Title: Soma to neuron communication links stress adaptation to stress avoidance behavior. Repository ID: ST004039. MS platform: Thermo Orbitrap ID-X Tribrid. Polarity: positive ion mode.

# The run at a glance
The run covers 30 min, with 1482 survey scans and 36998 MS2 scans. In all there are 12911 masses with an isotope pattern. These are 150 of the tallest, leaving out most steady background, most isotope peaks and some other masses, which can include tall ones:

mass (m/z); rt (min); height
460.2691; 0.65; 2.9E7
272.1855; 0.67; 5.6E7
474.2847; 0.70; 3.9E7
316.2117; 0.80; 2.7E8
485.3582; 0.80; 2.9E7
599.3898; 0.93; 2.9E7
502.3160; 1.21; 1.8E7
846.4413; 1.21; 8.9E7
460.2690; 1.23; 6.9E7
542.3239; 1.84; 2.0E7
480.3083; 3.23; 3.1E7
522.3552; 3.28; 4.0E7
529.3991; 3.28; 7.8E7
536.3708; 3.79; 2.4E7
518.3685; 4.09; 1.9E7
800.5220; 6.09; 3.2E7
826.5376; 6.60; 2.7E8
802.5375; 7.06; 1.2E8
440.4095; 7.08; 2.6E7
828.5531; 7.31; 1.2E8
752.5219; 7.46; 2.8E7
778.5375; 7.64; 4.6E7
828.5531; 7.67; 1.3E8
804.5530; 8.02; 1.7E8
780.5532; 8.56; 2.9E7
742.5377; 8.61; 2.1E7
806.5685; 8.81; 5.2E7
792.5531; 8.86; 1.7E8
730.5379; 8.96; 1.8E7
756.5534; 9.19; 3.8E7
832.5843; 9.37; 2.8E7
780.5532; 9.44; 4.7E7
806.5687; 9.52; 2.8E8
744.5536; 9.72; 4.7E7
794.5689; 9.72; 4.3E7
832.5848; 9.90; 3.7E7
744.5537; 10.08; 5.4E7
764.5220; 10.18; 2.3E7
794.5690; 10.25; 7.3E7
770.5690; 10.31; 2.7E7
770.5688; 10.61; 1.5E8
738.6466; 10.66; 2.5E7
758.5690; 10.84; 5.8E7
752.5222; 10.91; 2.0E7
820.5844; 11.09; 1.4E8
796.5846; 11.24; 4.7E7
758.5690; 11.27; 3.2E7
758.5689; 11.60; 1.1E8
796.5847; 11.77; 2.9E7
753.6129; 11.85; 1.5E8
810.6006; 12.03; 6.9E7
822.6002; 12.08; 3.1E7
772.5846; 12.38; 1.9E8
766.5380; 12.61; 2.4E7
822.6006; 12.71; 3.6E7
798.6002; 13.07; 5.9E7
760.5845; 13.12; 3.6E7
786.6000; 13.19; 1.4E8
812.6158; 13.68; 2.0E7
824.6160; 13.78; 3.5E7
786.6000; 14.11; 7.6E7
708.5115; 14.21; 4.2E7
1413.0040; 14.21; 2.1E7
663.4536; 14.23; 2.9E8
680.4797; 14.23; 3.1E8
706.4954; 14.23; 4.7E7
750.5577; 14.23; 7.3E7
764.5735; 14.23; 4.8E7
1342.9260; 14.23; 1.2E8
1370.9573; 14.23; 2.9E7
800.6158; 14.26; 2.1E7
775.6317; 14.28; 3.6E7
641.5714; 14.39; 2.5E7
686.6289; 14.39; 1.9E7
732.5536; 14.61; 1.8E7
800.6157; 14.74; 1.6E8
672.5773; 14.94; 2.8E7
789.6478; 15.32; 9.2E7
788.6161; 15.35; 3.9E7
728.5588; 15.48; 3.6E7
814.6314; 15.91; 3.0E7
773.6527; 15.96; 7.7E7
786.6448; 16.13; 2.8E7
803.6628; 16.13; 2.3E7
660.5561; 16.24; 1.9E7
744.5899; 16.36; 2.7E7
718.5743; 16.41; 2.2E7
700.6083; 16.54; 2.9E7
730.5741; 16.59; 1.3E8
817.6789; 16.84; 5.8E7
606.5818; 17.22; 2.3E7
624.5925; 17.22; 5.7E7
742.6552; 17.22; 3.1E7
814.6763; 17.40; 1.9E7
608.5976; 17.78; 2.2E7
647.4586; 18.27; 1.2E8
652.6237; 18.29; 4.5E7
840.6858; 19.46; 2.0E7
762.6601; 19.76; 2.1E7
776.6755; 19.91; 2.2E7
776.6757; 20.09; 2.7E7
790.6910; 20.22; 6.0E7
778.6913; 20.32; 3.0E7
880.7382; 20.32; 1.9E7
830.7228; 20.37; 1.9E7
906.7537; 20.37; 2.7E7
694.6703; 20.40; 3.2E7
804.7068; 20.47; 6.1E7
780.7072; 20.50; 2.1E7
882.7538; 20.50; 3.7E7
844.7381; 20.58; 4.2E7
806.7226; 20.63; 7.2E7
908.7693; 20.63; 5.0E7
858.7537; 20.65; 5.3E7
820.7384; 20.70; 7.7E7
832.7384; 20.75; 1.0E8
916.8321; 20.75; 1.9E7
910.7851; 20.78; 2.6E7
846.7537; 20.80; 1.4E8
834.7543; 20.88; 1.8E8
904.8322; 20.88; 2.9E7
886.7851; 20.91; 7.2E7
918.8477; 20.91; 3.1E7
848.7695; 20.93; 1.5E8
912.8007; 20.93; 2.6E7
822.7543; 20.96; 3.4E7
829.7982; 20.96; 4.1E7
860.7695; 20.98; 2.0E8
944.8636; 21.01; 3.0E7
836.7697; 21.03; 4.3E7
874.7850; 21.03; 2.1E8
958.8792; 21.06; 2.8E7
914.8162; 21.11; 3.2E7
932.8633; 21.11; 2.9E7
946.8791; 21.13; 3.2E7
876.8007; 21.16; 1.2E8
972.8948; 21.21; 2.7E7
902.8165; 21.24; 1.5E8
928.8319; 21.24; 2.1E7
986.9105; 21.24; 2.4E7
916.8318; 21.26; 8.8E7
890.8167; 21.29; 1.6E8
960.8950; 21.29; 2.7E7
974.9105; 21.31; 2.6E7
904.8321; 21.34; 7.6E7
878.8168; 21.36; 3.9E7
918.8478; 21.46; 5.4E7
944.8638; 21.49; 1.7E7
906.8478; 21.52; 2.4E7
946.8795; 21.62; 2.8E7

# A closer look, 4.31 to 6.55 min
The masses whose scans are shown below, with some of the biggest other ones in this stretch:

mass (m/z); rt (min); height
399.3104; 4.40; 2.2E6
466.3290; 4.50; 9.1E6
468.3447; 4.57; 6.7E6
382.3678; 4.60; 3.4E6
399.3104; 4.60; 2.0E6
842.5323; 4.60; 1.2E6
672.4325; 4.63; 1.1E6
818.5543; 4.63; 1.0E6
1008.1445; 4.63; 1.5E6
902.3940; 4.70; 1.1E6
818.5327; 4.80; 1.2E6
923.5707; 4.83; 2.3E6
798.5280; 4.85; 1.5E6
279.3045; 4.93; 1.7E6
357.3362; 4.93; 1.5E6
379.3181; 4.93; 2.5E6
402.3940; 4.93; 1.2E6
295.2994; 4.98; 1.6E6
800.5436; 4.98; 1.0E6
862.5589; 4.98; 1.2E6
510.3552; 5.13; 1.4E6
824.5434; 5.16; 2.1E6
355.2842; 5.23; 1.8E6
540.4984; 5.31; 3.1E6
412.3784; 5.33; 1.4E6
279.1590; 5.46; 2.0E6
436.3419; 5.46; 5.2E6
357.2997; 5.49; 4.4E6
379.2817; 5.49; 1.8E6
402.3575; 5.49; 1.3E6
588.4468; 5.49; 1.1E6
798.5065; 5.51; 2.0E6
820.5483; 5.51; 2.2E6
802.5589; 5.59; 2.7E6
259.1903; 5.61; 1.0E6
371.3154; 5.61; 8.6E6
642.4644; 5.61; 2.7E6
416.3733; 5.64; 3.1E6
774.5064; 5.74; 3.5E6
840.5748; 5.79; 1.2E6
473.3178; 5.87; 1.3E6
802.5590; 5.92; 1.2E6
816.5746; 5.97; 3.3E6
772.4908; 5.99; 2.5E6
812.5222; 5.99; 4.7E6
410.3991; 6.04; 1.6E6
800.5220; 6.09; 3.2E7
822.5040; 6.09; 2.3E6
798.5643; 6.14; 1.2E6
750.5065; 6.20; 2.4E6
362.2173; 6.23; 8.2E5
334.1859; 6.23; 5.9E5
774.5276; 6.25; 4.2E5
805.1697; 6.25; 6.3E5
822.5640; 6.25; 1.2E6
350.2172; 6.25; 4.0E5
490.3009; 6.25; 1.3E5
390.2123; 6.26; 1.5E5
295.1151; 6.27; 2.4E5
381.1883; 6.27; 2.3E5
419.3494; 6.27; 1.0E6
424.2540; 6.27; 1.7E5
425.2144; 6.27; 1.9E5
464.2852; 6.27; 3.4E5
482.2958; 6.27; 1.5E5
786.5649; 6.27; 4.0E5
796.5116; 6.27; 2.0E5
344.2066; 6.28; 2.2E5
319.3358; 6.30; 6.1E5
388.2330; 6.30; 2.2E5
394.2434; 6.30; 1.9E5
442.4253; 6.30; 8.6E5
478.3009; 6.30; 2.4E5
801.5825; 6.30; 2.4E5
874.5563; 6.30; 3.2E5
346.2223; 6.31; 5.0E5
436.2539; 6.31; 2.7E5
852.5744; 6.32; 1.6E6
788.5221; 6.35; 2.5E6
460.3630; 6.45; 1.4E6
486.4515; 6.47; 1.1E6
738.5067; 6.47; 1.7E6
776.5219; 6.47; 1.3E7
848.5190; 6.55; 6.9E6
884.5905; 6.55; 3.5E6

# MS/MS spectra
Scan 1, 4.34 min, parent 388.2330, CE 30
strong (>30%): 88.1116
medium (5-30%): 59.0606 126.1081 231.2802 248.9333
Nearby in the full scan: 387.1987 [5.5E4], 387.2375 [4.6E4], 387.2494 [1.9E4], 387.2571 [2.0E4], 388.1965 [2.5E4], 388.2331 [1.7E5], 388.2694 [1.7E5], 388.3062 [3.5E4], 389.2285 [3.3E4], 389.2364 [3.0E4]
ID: Ion formula probably C19H34NO7+. Another ion of the same compound would help confirm this. The spectrum may be mixed.
Peak assignments:
  88.1116 C5H14N+

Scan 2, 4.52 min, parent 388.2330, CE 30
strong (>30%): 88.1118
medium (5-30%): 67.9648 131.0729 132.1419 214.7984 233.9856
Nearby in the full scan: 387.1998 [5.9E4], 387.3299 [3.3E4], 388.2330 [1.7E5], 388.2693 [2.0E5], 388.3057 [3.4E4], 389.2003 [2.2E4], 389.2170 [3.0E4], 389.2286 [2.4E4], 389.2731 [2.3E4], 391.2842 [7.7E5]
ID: Ion formula probably C19H34NO7+. Another ion of the same compound would help confirm this. The spectrum may be mixed.
Peak assignments:
  131.0729 C9H9N+•
  88.1118 C5H14N+

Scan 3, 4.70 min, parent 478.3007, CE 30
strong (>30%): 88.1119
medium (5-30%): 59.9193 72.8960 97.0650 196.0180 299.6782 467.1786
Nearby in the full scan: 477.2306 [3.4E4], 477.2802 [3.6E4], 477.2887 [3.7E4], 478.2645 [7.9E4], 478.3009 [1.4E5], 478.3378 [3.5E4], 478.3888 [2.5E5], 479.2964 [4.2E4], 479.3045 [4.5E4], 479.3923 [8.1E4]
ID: Low-mass fragments fit 97.0650 C6H9O+, 88.1119 C5H14N+. Candidate ion formulas, none certain: C23H44NO9+ 0.59. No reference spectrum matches. The spectrum may be mixed.

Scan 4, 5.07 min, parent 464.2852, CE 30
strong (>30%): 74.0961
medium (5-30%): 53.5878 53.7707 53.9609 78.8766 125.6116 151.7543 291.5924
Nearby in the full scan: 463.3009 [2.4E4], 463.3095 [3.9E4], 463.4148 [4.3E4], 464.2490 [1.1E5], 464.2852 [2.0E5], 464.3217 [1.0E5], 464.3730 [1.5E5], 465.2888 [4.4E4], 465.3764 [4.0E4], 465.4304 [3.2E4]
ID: Ion formula probably C22H42NO9+. Another ion of the same compound would help confirm this. Much of the strong signal is not assigned to this ion. The spectrum may be mixed.

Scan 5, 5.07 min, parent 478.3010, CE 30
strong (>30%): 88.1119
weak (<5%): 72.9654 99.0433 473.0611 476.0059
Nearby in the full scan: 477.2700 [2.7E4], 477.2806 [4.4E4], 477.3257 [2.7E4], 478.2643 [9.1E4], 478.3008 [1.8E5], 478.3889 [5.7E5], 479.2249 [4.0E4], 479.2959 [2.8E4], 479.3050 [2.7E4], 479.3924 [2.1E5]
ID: Low-mass fragments fit 88.1119 C5H14N+. Candidate ion formulas, none certain: C23H44NO9+ 0.59. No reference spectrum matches. The spectrum may be mixed.

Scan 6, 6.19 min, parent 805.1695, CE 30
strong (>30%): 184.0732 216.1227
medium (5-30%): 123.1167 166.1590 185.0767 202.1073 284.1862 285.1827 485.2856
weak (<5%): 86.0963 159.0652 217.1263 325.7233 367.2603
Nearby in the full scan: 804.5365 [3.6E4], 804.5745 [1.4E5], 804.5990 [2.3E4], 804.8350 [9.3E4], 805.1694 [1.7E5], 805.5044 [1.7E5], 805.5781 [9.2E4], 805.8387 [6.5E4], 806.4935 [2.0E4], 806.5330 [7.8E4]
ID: Low-mass fragments fit 166.1590 C11H20N+, 123.1167 C9H15+. No formula scored well. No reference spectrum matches. The spectrum may be mixed.

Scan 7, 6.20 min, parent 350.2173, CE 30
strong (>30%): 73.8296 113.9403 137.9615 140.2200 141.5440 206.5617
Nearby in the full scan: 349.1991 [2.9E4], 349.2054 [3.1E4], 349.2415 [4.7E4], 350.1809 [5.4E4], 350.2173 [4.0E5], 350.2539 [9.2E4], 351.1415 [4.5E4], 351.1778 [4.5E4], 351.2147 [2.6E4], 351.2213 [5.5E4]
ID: Ion formula probably C16H32NO7+. Another ion of the same compound would help confirm this. Much of the strong signal is not assigned to this ion.

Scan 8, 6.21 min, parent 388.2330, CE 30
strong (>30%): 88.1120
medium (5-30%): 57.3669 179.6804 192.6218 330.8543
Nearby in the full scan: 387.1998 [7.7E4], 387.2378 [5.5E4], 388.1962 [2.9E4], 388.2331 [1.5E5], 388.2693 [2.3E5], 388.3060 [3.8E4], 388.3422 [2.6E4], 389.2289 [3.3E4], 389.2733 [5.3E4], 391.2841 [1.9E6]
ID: Ion formula probably C19H34NO7+. Another ion of the same compound would help confirm this. The spectrum may be mixed.
Peak assignments:
  88.1120 C5H14N+

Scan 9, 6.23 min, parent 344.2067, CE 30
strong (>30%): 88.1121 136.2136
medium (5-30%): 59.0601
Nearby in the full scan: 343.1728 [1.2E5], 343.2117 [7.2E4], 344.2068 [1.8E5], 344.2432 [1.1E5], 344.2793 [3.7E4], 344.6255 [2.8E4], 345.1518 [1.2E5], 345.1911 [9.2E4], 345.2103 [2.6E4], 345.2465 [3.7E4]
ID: Ion formula probably C17H30NO6+. Another ion of the same compound would help confirm this. The spectrum may be mixed.
Peak assignments:
  88.1121 C5H14N+

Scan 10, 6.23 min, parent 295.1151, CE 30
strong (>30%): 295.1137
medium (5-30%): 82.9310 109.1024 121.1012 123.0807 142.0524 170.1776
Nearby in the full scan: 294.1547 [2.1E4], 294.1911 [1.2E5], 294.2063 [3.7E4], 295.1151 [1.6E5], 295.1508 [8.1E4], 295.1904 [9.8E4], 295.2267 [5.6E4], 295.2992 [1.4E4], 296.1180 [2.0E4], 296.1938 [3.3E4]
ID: Composition C13H20NaO6+; not identified further. Another ion of the same compound would help confirm this. The spectrum may be mixed.

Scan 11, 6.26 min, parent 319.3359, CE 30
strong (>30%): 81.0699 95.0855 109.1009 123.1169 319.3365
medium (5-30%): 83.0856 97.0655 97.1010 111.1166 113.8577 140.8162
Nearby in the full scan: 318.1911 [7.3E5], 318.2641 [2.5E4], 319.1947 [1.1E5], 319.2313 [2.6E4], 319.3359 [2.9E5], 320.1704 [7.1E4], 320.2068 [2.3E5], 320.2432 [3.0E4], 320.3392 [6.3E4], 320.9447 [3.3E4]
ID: Composition C23H43+; not identified further.
Peak assignments:
  319.3365 precursor
  123.1169 C9H15+
  111.1166 C8H15+
  109.1009 C8H13+
  97.1010 C7H13+
  95.0855 C7H11+
  83.0856 C6H11+
  81.0699 C6H9+

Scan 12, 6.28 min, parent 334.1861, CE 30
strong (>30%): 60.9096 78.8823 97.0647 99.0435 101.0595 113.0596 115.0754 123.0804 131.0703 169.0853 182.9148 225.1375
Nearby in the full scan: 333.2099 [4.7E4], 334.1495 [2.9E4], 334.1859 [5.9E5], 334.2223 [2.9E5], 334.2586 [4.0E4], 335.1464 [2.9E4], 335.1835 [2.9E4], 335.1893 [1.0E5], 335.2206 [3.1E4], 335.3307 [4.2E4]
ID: Composition C15H28NO7+; not identified further.
Peak assignments:
  169.0853 C9H13O3+
  131.0703 C6H11O3+
  123.0804 C8H11O+
  115.0754 C6H11O2+
  113.0596 C6H9O2+
  101.0595 C5H9O2+
  99.0435 C5H7O2+
  97.0647 C6H9O+

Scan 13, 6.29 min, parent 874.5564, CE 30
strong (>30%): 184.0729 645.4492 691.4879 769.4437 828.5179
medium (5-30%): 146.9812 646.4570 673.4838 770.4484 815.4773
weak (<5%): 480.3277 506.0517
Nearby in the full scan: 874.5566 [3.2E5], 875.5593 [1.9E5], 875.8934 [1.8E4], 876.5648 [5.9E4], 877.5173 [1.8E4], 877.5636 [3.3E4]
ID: Composition C47H82NNaO10P+; not identified further. Another ion of the same compound would help confirm this.
Peak assignments:
  480.3277 C25H47NNaO6+
  146.9812 C2H5NaO4P+

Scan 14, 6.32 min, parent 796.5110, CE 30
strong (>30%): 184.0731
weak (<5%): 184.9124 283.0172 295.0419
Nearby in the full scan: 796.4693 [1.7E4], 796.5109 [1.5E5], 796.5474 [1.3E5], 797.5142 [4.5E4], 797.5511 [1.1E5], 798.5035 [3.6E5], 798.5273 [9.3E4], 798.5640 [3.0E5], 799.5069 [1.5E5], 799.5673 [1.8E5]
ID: Likely the lipid PS 37:5 (C43H74NO10P, [M+H]+).
Peak assignments:
  184.0731 C5H15NO4P+

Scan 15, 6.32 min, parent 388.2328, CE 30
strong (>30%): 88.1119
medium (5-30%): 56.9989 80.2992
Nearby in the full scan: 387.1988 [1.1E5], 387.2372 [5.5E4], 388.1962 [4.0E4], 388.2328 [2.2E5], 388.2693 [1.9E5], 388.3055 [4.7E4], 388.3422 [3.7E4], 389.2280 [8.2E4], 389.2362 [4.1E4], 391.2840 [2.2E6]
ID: Ion formula probably C19H34NO7+. Another ion of the same compound would help confirm this. The spectrum may be mixed.
Peak assignments:
  88.1119 C5H14N+

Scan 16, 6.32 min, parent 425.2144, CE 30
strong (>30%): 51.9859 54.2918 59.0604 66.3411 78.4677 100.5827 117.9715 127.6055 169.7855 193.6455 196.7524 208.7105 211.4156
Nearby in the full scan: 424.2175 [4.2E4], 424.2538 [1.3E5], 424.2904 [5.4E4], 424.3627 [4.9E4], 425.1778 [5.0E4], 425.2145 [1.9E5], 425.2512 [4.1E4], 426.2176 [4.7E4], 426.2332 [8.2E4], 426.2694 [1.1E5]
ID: Ion formula probably C20H34NaO8+. Another ion of the same compound would help confirm this. Much of the strong signal is not assigned to this ion.

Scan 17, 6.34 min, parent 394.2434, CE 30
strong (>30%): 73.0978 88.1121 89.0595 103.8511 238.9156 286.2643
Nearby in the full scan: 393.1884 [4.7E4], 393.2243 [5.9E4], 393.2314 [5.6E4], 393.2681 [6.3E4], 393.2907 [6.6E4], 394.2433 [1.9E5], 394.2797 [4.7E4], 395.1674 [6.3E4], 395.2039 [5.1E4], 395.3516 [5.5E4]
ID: Ion formula probably C18H36NO8+. Another ion of the same compound would help confirm this. Much of the strong signal is not assigned to this ion.

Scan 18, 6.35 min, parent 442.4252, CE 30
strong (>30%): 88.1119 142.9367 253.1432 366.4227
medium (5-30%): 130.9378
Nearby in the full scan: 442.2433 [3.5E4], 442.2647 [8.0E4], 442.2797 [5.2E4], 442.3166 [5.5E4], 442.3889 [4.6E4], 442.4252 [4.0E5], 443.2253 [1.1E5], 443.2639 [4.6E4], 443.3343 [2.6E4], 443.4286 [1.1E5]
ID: Composition C27H56NO3+; not identified further.

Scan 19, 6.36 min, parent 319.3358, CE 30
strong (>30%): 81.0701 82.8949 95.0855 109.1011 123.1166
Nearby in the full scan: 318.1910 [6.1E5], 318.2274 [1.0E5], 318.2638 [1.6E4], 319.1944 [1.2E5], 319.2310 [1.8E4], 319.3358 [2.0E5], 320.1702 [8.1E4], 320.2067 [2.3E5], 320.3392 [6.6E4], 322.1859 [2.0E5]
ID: Composition C23H43+; not identified further.
Peak assignments:
  123.1166 C9H15+
  109.1011 C8H13+
  95.0855 C7H11+
  81.0701 C6H9+

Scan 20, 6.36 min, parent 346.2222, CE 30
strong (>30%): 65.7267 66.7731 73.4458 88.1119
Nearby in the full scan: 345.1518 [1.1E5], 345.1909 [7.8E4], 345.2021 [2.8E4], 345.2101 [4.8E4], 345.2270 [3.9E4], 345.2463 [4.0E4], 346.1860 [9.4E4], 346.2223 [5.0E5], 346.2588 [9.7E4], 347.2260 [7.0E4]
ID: Composition C17H32NO6+; not identified further. A better scan would help confirm this. Much of the strong signal is not assigned to this ion.

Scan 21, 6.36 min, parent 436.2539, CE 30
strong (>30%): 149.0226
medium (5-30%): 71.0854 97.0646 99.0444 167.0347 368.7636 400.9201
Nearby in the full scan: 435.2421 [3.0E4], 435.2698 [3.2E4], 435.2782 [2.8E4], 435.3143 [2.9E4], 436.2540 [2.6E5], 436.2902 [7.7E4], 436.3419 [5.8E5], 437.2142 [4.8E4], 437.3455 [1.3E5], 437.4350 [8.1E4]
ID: Low-mass fragments fit 149.0226 C8H5O3+, 97.0646 C6H9O+, 71.0854 C5H11+. No formula scored well. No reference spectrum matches. The spectrum may be mixed.

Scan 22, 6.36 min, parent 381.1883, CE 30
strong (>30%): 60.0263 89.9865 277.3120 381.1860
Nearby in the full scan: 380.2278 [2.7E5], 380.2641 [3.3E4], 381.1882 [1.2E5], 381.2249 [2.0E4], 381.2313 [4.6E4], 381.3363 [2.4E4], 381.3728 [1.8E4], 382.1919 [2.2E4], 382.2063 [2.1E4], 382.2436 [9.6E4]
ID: Ion formula probably C18H30NaO7+. Another ion of the same compound would help confirm this. Much of the strong signal is not assigned to this ion.

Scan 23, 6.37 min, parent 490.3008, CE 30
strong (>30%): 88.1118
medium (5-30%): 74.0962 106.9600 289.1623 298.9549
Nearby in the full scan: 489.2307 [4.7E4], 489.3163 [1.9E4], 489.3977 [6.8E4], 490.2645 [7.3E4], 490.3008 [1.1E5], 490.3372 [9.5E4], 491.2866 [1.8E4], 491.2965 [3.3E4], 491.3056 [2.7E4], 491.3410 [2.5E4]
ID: Low-mass fragments fit 88.1118 C5H14N+, 74.0962 C4H12N+. No formula scored well. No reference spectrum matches. The spectrum may be mixed.

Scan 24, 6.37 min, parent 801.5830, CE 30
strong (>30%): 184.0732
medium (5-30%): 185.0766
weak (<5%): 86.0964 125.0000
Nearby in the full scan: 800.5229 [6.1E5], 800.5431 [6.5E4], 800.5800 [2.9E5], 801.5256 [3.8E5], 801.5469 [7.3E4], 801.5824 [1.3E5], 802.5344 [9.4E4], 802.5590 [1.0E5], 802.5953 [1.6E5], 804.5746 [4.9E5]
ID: Likely the lipid PC 36:3;O (C44H82NO9P, [M+H]+). The selected precursor is its M+1 isotope peak. The spectrum may be mixed.

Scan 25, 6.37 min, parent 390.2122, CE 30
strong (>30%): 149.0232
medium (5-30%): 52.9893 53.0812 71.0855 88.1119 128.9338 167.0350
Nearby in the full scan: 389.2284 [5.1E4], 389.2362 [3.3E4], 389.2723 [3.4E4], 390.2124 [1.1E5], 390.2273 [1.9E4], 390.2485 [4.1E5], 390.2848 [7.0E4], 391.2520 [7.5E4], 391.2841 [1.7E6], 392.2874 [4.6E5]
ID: Low-mass fragments fit 88.1119 C5H14N+, 71.0855 C5H11+. No formula scored well. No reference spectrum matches. The spectrum may be mixed.

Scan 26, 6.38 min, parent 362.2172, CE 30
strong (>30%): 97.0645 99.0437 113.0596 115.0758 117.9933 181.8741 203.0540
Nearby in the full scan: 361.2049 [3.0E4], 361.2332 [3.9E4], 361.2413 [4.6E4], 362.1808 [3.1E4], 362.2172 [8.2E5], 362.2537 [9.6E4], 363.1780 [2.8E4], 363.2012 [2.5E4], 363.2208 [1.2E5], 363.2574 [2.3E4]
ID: Composition C17H32NO7+; not identified further.
Ranked candidates for C17H28O7 [M+NH4]+:
  [6-oxo-6-(2-prop-2-enoyloxyethoxy)hexyl] 6-hydroxyhexanoate, C=CC(=O)OCCOC(=O)CCCCCOC(=O)CCCCCO (11%)
  C=CC(=O)OCCCOC(C1COC(C)(C)O1)C1COC(C)(C)O1 (4%)
  none of these (85%)
Peak assignments:
  203.0540 C8H11O6+
  115.0758 C6H11O2+
  113.0596 C6H9O2+
  99.0437 C5H7O2+
  97.0645 C6H9O+

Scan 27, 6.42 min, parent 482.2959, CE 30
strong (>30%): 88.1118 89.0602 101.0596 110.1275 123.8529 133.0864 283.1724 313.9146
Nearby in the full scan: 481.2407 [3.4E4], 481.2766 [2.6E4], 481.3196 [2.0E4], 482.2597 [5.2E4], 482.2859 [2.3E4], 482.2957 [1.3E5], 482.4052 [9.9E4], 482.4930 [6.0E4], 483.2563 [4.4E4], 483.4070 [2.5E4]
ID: Composition C22H44NO10+; not identified further.
Peak assignments:
  133.0864 C6H13O3+
  101.0596 C5H9O2+
  89.0602 C4H9O2+
  88.1118 C5H14N+

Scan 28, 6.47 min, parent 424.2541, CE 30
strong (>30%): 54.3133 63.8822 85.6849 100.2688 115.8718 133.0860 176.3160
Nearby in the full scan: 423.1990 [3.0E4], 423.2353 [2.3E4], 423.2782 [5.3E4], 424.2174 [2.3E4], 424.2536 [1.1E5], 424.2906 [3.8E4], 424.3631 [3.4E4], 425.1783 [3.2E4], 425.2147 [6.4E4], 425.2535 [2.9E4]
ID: Ion formula probably C19H38NO9+. Another ion of the same compound would help confirm this. Much of the strong signal is not assigned to this ion. The spectrum may be mixed.

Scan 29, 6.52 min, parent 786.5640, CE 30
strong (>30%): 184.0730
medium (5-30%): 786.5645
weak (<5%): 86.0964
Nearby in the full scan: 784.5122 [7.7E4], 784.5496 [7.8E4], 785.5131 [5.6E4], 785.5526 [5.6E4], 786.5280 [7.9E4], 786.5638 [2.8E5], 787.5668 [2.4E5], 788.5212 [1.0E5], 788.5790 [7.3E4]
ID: Ion formula probably C43H81NO9P+.
Peak assignments:
  786.5645 precursor
  184.0730 C5H15NO4P+

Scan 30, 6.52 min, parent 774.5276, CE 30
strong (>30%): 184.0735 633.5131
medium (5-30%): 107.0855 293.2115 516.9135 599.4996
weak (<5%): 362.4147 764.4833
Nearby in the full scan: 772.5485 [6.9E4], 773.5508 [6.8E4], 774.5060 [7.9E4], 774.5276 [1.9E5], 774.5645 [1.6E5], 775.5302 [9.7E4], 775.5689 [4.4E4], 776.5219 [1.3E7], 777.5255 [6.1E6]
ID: Ion formula probably C41H77NO10P+. A better scan would help confirm this. The spectrum may be mixed.
Peak assignments:
  293.2115 C18H29O3+
  184.0735 C5H15NO4P+
  107.0855 C8H11+

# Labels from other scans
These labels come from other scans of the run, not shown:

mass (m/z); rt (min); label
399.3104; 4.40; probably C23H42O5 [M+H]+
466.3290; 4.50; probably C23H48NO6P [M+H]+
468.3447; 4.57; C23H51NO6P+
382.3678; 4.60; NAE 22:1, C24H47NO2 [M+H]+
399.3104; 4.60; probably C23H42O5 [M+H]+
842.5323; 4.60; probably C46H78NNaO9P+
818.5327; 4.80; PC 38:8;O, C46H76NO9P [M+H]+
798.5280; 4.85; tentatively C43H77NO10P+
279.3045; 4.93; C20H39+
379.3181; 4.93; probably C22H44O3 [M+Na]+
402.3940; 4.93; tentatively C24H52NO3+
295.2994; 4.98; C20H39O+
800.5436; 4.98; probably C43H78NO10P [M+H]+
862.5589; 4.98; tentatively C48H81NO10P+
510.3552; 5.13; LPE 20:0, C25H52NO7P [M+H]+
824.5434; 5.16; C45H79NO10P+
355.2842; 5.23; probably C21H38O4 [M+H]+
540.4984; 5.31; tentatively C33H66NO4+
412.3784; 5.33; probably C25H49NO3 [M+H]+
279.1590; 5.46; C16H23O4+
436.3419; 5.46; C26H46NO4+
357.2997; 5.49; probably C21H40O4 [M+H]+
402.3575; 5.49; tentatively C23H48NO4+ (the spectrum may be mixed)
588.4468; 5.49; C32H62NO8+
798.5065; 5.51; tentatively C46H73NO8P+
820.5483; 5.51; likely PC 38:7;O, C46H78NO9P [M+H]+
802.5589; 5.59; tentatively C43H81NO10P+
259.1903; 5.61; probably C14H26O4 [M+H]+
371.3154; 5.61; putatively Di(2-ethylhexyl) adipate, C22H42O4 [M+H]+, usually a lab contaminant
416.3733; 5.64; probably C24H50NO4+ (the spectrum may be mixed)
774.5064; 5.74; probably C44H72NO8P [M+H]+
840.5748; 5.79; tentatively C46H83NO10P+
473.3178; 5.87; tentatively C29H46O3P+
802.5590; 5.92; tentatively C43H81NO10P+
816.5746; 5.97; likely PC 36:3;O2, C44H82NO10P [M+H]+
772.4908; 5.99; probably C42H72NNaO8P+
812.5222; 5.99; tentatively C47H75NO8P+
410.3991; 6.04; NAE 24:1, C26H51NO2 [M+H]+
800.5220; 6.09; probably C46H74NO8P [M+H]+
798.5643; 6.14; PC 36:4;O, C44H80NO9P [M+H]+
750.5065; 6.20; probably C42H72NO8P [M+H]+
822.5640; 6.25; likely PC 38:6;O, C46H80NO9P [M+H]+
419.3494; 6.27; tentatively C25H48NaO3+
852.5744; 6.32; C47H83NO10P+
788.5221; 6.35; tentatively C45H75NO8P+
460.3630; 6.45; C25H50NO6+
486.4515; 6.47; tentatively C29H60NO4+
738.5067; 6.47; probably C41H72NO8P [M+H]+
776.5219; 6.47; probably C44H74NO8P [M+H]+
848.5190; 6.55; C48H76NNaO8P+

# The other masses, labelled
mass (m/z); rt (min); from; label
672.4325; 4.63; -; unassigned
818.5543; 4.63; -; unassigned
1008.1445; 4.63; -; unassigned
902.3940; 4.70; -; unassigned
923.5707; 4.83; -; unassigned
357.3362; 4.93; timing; probably [M+H]+ of the molecule that gives 379.3181 (C22H44O3)
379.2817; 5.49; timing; probably [M+Na]+ of the molecule that gives 357.2997 (C21H40O4)
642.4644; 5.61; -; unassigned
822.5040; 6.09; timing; probably [M+Na]+ of the molecule that gives 800.5220 (C46H74NO8P)
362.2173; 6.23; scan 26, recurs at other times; C17H32NO7+ (perhaps background, or a peak's tail)
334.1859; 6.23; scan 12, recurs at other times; C15H28NO7+ (perhaps background, or a peak's tail)
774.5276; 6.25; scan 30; tentatively C41H77NO10P+ (the spectrum may be mixed)
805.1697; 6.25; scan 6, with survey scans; probably an isotope peak of 804.8353
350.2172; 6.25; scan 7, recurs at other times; tentatively C16H32NO7+ (the spectrum may be mixed) (perhaps background, or a peak's tail)
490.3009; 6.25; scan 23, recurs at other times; unassigned (perhaps background, or a peak's tail)
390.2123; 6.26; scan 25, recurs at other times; unassigned (perhaps background, or a peak's tail)
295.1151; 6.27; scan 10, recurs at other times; probably C13H20NaO6+ (the spectrum may be mixed) (perhaps background, or a peak's tail)
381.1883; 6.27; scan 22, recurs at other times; tentatively C18H30NaO7+ (the spectrum may be mixed) (perhaps background, or a peak's tail)
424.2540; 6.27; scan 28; tentatively C19H38NO9+ (the spectrum may be mixed)
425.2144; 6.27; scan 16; tentatively C20H34NaO8+ (the spectrum may be mixed)
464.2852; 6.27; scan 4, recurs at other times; tentatively C22H42NO9+ (the spectrum may be mixed) (perhaps background, or a peak's tail)
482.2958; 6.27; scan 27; C22H44NO10+
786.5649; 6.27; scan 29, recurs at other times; tentatively C43H81NO9P+ (perhaps background, or a peak's tail)
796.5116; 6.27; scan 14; likely PS 37:5, C43H74NO10P [M+H]+
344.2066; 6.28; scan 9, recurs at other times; tentatively C17H30NO6+ (the spectrum may be mixed) (perhaps background, or a peak's tail)
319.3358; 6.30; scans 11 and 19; C23H43+
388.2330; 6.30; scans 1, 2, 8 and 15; tentatively C19H34NO7+ (the spectrum may be mixed)
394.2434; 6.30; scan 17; tentatively C18H36NO8+ (the spectrum may be mixed)
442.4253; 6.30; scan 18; probably C27H56NO3+
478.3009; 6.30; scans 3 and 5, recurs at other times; unassigned (perhaps background, or a peak's tail)
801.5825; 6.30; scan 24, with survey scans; probably an isotope peak of 800.5790
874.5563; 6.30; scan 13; probably C47H82NNaO10P+
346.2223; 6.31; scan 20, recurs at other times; probably C17H32NO6+ (the spectrum may be mixed) (perhaps background, or a peak's tail)
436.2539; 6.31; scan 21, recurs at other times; unassigned (perhaps background, or a peak's tail)
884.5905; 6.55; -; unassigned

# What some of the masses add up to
- At 4.93 min, 2 masses probably come from one molecule, C22H44O3: 379.3181 [M+Na]+ and 357.3362 [M+H]+.
- At 5.49 min, 2 masses probably come from one molecule, C21H40O4: 357.2997 [M+H]+ and 379.2817 [M+Na]+.
- At 6.09 min, 2 masses probably come from one molecule, C46H74NO8P: 800.5220 [M+H]+ and 822.5040 [M+Na]+.